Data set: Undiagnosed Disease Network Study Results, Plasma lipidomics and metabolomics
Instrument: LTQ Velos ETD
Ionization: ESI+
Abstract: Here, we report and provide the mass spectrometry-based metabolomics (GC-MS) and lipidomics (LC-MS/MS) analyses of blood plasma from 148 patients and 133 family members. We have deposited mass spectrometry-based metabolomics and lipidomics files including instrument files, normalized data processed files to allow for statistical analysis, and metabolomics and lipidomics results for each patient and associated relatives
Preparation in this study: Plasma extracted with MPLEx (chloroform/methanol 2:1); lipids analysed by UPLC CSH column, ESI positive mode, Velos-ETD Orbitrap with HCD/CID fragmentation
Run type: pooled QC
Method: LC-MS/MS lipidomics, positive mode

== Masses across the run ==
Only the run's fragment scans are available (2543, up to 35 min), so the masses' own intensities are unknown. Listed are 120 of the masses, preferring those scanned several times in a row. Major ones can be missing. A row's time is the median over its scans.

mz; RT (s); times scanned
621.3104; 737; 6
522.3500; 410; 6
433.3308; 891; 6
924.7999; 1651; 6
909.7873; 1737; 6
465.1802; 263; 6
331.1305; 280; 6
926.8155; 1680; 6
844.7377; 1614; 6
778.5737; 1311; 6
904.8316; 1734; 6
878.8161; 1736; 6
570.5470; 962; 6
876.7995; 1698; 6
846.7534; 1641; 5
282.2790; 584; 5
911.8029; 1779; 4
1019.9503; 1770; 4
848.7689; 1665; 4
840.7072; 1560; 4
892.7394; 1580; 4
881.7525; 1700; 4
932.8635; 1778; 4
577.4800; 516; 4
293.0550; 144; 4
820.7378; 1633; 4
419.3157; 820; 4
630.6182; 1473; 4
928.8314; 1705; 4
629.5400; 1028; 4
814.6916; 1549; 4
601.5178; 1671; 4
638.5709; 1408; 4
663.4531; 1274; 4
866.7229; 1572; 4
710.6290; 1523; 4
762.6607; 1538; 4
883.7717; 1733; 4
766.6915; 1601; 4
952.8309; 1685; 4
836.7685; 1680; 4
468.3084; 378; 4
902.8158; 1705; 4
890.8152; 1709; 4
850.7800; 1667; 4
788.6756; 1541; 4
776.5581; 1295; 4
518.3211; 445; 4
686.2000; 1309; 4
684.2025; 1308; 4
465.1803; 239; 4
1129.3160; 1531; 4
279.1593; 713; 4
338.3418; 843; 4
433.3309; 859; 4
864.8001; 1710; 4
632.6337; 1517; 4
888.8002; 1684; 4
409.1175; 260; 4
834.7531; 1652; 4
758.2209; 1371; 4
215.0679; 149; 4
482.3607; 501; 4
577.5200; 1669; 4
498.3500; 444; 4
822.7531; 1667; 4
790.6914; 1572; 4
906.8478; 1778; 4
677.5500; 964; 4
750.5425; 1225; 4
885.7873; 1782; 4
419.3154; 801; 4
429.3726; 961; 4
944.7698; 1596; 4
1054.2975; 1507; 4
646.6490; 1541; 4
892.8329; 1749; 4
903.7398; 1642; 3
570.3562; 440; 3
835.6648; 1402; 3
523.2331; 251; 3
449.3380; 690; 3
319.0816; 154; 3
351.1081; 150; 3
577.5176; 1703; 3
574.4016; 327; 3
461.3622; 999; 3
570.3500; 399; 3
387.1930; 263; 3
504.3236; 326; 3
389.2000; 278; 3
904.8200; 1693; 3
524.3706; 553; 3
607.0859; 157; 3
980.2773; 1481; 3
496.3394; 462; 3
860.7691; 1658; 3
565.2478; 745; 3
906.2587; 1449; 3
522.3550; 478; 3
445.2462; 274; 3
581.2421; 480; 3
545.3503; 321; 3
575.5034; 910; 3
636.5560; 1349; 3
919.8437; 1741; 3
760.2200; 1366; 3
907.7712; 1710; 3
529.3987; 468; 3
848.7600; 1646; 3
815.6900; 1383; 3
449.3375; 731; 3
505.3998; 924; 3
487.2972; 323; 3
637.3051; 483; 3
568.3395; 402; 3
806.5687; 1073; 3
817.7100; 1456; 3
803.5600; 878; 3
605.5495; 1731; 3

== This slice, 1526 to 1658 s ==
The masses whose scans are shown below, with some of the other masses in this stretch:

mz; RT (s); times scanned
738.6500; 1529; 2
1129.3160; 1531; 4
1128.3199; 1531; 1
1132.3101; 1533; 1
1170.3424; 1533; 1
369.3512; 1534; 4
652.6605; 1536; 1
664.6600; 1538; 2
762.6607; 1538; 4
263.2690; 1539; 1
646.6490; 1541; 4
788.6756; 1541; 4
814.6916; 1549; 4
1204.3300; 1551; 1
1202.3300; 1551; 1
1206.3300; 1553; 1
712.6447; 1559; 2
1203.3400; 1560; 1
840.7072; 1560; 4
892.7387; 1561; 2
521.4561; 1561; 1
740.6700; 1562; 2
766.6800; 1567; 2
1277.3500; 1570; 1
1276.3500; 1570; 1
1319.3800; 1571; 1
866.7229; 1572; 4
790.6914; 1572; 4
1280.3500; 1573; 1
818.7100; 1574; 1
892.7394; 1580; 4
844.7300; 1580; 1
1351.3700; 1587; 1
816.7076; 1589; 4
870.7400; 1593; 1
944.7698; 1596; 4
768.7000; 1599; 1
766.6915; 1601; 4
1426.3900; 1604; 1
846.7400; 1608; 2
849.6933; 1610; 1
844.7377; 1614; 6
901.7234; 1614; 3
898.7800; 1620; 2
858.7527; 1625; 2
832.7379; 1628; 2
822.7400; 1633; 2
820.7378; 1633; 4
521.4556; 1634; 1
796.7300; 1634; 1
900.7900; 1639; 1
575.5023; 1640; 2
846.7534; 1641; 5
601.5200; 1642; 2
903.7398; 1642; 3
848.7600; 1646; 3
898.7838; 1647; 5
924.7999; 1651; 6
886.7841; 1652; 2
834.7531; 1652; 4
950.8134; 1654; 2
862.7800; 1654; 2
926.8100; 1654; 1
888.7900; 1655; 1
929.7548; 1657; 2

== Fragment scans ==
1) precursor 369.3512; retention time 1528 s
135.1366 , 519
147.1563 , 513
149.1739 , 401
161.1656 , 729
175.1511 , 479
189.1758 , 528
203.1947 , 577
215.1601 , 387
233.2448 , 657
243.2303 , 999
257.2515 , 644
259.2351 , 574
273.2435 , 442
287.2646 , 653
Composition C27H45+; not identified further. This scan alone may not settle the call. Some main peaks are unassigned, so the spectrum may be mixed.

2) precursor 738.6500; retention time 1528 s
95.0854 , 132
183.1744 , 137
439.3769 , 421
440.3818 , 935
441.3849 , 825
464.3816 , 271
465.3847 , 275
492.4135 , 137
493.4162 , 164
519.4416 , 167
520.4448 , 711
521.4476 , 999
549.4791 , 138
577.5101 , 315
Low-mass fragments fit 95.0854 C7H11+.

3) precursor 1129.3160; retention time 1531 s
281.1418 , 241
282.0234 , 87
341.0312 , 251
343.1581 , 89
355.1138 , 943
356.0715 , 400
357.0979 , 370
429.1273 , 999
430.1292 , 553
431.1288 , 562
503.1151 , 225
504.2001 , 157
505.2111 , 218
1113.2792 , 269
Likely siloxane background ion. This scan alone may not settle the call.

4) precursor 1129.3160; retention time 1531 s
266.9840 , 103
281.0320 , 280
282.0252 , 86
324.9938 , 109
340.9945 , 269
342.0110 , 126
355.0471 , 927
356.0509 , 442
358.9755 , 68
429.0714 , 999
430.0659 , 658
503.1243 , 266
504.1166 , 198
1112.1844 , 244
Likely siloxane background ion. This scan alone may not settle the call.

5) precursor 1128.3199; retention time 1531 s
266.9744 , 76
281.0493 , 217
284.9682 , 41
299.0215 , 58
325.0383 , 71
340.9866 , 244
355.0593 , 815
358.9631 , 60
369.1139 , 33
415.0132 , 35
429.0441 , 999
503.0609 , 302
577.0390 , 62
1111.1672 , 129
Likely siloxane background ion. This scan alone may not settle the call.

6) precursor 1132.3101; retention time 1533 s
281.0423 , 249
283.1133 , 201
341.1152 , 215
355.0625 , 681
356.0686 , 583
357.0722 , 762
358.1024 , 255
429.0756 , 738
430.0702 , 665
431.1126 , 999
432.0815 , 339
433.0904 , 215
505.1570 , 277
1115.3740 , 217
Likely siloxane background ion. This scan alone may not settle the call.

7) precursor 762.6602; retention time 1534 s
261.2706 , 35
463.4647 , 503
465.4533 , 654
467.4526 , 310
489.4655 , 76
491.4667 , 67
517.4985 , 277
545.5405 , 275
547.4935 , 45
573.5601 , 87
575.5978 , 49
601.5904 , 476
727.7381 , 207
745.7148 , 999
Composition C47H88NO6+; not identified further. This scan alone may not settle the call.

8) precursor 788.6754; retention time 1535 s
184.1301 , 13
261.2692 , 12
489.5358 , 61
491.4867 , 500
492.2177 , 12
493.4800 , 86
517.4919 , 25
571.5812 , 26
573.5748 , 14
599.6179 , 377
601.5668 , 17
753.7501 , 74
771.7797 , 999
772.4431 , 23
Ion formula probably C49H90NO6+. This scan alone may not settle the call. Some main peaks are unassigned, so the spectrum may be mixed.

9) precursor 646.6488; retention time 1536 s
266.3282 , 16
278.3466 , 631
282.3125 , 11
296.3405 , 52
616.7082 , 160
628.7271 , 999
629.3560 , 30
Composition C43H84NO2+; not identified further. This scan alone may not settle the call. Some main peaks are unassigned, so the spectrum may be mixed.

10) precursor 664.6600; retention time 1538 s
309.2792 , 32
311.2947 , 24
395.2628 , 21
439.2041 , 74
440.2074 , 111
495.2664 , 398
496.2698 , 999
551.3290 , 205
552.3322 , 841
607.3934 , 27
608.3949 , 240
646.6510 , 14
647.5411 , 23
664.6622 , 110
Ion formula probably C43H86NO3+. Some main peaks are unassigned, so the spectrum may be mixed.

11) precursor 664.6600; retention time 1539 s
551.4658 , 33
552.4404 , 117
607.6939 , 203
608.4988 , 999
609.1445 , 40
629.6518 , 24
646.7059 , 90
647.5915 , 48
Ion formula probably C43H86NO3+. This scan alone may not settle the call. Some main peaks are unassigned, so the spectrum may be mixed.

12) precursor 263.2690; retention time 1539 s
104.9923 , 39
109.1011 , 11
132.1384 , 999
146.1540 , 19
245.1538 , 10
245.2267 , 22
Ion formula probably C14H35N2O2+.
Fragment ions:
132.1384 C7H18NO+

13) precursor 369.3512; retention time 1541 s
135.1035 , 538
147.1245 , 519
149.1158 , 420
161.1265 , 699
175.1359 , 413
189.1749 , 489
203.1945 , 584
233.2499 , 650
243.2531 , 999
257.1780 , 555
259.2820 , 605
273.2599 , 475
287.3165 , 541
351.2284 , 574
Composition C27H45+; not identified further. This scan alone may not settle the call. Some main peaks are unassigned, so the spectrum may be mixed.

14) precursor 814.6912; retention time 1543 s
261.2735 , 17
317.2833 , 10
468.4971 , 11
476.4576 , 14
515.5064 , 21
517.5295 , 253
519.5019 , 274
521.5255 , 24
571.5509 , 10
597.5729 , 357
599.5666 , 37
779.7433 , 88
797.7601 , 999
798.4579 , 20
Ion formula probably C51H92NO6+. This scan alone may not settle the call. Some main peaks are unassigned, so the spectrum may be mixed.

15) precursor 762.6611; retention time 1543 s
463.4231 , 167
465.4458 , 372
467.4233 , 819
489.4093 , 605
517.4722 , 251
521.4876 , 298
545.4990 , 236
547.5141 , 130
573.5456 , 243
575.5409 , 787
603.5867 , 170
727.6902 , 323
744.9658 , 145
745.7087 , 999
Ion formula probably C47H88NO6+. This scan alone may not settle the call. Some main peaks are unassigned, so the spectrum may be mixed.

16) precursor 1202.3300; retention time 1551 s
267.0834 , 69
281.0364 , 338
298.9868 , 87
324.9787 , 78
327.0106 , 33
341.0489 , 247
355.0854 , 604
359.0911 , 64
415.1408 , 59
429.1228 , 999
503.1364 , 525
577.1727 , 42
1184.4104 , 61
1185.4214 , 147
Likely siloxane background ion. This scan alone may not settle the call.

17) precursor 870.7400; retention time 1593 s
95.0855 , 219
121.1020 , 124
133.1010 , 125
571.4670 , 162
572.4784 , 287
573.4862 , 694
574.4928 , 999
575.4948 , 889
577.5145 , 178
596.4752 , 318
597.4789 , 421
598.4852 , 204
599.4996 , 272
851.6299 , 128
Low-mass fragments fit 133.1010 C10H13+, 95.0855 C7H11+.

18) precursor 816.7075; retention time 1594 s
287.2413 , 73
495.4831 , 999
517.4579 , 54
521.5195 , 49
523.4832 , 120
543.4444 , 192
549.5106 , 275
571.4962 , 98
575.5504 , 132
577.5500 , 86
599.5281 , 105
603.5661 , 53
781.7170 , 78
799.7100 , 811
Ion formula probably C51H94NO6+.

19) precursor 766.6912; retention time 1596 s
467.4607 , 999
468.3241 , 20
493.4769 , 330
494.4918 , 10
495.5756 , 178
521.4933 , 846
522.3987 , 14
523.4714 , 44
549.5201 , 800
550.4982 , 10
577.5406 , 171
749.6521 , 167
Ion formula probably C47H92NO6+.

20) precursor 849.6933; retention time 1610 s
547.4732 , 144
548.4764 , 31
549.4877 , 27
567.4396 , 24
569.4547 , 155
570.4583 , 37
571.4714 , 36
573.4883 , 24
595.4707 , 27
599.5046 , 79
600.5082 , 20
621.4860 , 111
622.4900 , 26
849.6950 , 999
Ion formula probably C53H94NaO6+.
Fragment ions:
547.4732 C35H63O4+
573.4883 C37H65O4+
599.5046 C39H67O4+
621.4860 C39H66NaO4+
849.6950 C53H94NaO6+ precursor

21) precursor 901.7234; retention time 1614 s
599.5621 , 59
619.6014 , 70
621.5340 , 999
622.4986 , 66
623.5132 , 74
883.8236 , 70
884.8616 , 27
Composition C57H98NaO6+; not identified further. This scan alone may not settle the call.

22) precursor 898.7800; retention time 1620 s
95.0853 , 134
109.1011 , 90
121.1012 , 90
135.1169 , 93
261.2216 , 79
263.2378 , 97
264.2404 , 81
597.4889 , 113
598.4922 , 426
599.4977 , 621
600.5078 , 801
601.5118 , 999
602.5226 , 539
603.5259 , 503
Composition C57H102NO6+; not identified further. What was isolated is the M+2 isotope of that ion.

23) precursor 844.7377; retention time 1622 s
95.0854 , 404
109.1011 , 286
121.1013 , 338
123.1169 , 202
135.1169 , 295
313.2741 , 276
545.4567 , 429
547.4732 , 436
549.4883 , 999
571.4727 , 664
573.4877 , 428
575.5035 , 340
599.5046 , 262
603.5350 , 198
Level 3: TG 50:4 | C53H94O6 | [M+NH4]+. Only the total of carbons and double bonds is known.
Fragment ions:
95.0854 C7H11+
109.1011 C8H13+
121.1013 C9H13+
123.1169 C9H15+
135.1169 C10H15+
313.2741 C19H37O3+
545.4567 C35H61O4+
547.4732 C35H63O4+
549.4883 C35H65O4+
571.4727 C37H63O4+
573.4877 C37H65O4+
575.5035 C37H67O4+
599.5046 C39H67O4+
603.5350 C39H71O4+

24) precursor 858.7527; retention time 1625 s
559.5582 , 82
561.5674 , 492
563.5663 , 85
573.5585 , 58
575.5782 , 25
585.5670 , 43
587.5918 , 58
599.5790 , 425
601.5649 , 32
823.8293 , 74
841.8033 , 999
Ion formula probably C54H100NO6+. This scan alone may not settle the call. Some main peaks are unassigned, so the spectrum may be mixed.

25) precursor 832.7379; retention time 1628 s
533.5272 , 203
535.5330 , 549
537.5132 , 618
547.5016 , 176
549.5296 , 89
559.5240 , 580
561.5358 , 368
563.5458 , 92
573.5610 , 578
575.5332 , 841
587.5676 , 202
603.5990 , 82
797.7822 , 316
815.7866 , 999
Ion formula probably C52H98NO6+. Some main peaks are unassigned, so the spectrum may be mixed.

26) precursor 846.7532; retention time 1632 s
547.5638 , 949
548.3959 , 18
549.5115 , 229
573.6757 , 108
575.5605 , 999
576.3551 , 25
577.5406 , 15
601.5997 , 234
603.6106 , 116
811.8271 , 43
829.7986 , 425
Composition C53H100NO6+; not identified further. This scan alone may not settle the call.

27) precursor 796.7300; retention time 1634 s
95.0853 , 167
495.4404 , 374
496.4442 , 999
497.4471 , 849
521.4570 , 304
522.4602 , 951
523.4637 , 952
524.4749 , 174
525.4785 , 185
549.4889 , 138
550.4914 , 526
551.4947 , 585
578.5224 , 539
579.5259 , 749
Low-mass fragments fit 95.0853 C7H11+.

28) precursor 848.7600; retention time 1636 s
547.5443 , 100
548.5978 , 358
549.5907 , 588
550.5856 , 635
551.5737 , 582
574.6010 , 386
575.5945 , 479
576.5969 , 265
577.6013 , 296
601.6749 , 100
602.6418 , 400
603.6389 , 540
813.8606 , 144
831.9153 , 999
Ion formula probably C53H100NO6+. What was isolated is the M+2 isotope of that ion.

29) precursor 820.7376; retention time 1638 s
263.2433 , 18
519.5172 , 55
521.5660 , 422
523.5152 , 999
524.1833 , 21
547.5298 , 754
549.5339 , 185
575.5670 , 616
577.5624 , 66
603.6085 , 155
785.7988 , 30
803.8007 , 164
Composition C51H98NO6+; not identified further. This scan alone may not settle the call.

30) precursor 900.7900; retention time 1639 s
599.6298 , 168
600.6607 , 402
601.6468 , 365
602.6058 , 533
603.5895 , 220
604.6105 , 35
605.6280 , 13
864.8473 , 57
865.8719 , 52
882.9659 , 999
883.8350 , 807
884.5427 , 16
Ion formula probably C57H104NO6+. What was isolated is the M+2 isotope of that ion.

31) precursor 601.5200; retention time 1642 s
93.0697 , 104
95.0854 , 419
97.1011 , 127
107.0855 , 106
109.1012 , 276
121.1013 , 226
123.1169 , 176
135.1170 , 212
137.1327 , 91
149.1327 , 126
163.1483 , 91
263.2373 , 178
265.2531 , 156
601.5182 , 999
C39H69O4+; most likely C39H70O5 as [M+H-H2O]+. No structure assigned.
Fragment ions:
93.0697 C7H9+
95.0854 C7H11+
97.1011 C7H13+
107.0855 C8H11+
109.1012 C8H13+
121.1013 C9H13+
123.1169 C9H15+
135.1170 C10H15+
137.1327 C10H17+
149.1327 C11H17+
163.1483 C12H19+
263.2373 C18H31O+
265.2531 C18H33O+
601.5182 C39H69O4+ precursor

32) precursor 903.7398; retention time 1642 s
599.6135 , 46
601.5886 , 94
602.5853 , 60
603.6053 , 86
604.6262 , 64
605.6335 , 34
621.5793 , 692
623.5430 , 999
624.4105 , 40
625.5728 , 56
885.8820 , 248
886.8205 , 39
Ion formula probably C57H100NaO6+. This scan alone may not settle the call.

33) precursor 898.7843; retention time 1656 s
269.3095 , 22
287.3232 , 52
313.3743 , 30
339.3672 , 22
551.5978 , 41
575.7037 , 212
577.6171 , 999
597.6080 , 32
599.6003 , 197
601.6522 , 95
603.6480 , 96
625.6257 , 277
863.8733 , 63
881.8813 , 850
Ion formula probably C57H104NO6+.
Fragment ions:
599.6003 C41H77NO+•
625.6257 C44H81O+

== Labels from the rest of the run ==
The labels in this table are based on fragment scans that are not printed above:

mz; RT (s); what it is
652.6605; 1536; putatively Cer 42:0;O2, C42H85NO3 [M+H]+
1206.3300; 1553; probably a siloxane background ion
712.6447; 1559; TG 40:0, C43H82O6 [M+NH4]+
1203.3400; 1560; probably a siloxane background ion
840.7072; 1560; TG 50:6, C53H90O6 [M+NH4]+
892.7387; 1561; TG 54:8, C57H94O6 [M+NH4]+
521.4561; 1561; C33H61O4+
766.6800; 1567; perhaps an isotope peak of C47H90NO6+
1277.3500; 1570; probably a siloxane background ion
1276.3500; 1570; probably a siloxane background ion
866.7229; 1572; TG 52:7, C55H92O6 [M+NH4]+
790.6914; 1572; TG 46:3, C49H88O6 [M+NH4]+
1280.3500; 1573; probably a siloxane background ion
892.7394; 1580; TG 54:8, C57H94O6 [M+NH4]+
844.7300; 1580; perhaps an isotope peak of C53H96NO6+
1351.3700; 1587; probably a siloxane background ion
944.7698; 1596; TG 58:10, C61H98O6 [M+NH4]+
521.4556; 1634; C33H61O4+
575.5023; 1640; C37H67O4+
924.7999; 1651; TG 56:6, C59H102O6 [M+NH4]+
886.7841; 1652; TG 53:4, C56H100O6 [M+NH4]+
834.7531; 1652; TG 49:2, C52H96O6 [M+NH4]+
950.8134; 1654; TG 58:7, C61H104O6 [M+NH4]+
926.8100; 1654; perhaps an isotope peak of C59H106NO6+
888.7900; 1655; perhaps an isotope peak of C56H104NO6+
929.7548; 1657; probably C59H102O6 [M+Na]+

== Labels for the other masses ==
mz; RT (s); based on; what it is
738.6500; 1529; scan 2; not assigned
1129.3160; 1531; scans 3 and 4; probably a siloxane background ion
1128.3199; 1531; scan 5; probably a siloxane background ion
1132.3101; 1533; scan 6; probably a siloxane background ion
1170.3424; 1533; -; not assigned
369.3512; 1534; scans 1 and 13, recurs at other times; probably C27H45+ (the spectrum may be mixed) (perhaps background, or a peak's tail)
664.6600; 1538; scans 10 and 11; tentatively C43H86NO3+ (the spectrum may be mixed)
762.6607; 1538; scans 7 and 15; probably C47H88NO6+
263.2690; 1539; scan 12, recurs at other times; tentatively C14H35N2O2+ (perhaps background, or a peak's tail)
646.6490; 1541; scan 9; probably C43H84NO2+ (the spectrum may be mixed)
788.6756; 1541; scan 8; tentatively C49H90NO6+ (the spectrum may be mixed)
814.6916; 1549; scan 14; tentatively C51H92NO6+ (the spectrum may be mixed)
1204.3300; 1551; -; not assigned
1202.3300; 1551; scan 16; probably a siloxane background ion
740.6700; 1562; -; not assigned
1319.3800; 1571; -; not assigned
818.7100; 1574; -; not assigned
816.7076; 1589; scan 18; tentatively C51H94NO6+
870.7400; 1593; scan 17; not assigned
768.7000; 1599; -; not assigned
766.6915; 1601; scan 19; tentatively C47H92NO6+
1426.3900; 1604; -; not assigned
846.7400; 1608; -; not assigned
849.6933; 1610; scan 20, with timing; probably [M+Na]+ of the molecule that gives 844.7377 (TG 50:4)
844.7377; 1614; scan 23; TG 50:4, C53H94O6 [M+NH4]+
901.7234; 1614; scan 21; probably C57H98NaO6+
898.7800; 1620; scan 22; perhaps an isotope peak of C57H102NO6+
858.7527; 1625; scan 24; tentatively C54H100NO6+ (the spectrum may be mixed)
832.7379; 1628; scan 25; tentatively C52H98NO6+ (the spectrum may be mixed)
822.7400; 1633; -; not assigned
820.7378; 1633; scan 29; probably C51H98NO6+
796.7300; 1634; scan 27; not assigned
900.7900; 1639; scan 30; perhaps an isotope peak of C57H104NO6+
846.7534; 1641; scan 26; probably C53H100NO6+
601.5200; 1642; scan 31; probably C39H70O5 [M+H-H2O]+
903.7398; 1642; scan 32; tentatively C57H100NaO6+
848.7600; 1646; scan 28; perhaps an isotope peak of C53H100NO6+
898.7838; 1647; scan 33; tentatively C57H104NO6+
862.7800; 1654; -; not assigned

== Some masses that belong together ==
- At 1614 s, 2 masses probably come from one molecule, TG 50:4 (C53H94O6): 844.7377 [M+NH4]+ and 849.6933 [M+Na]+.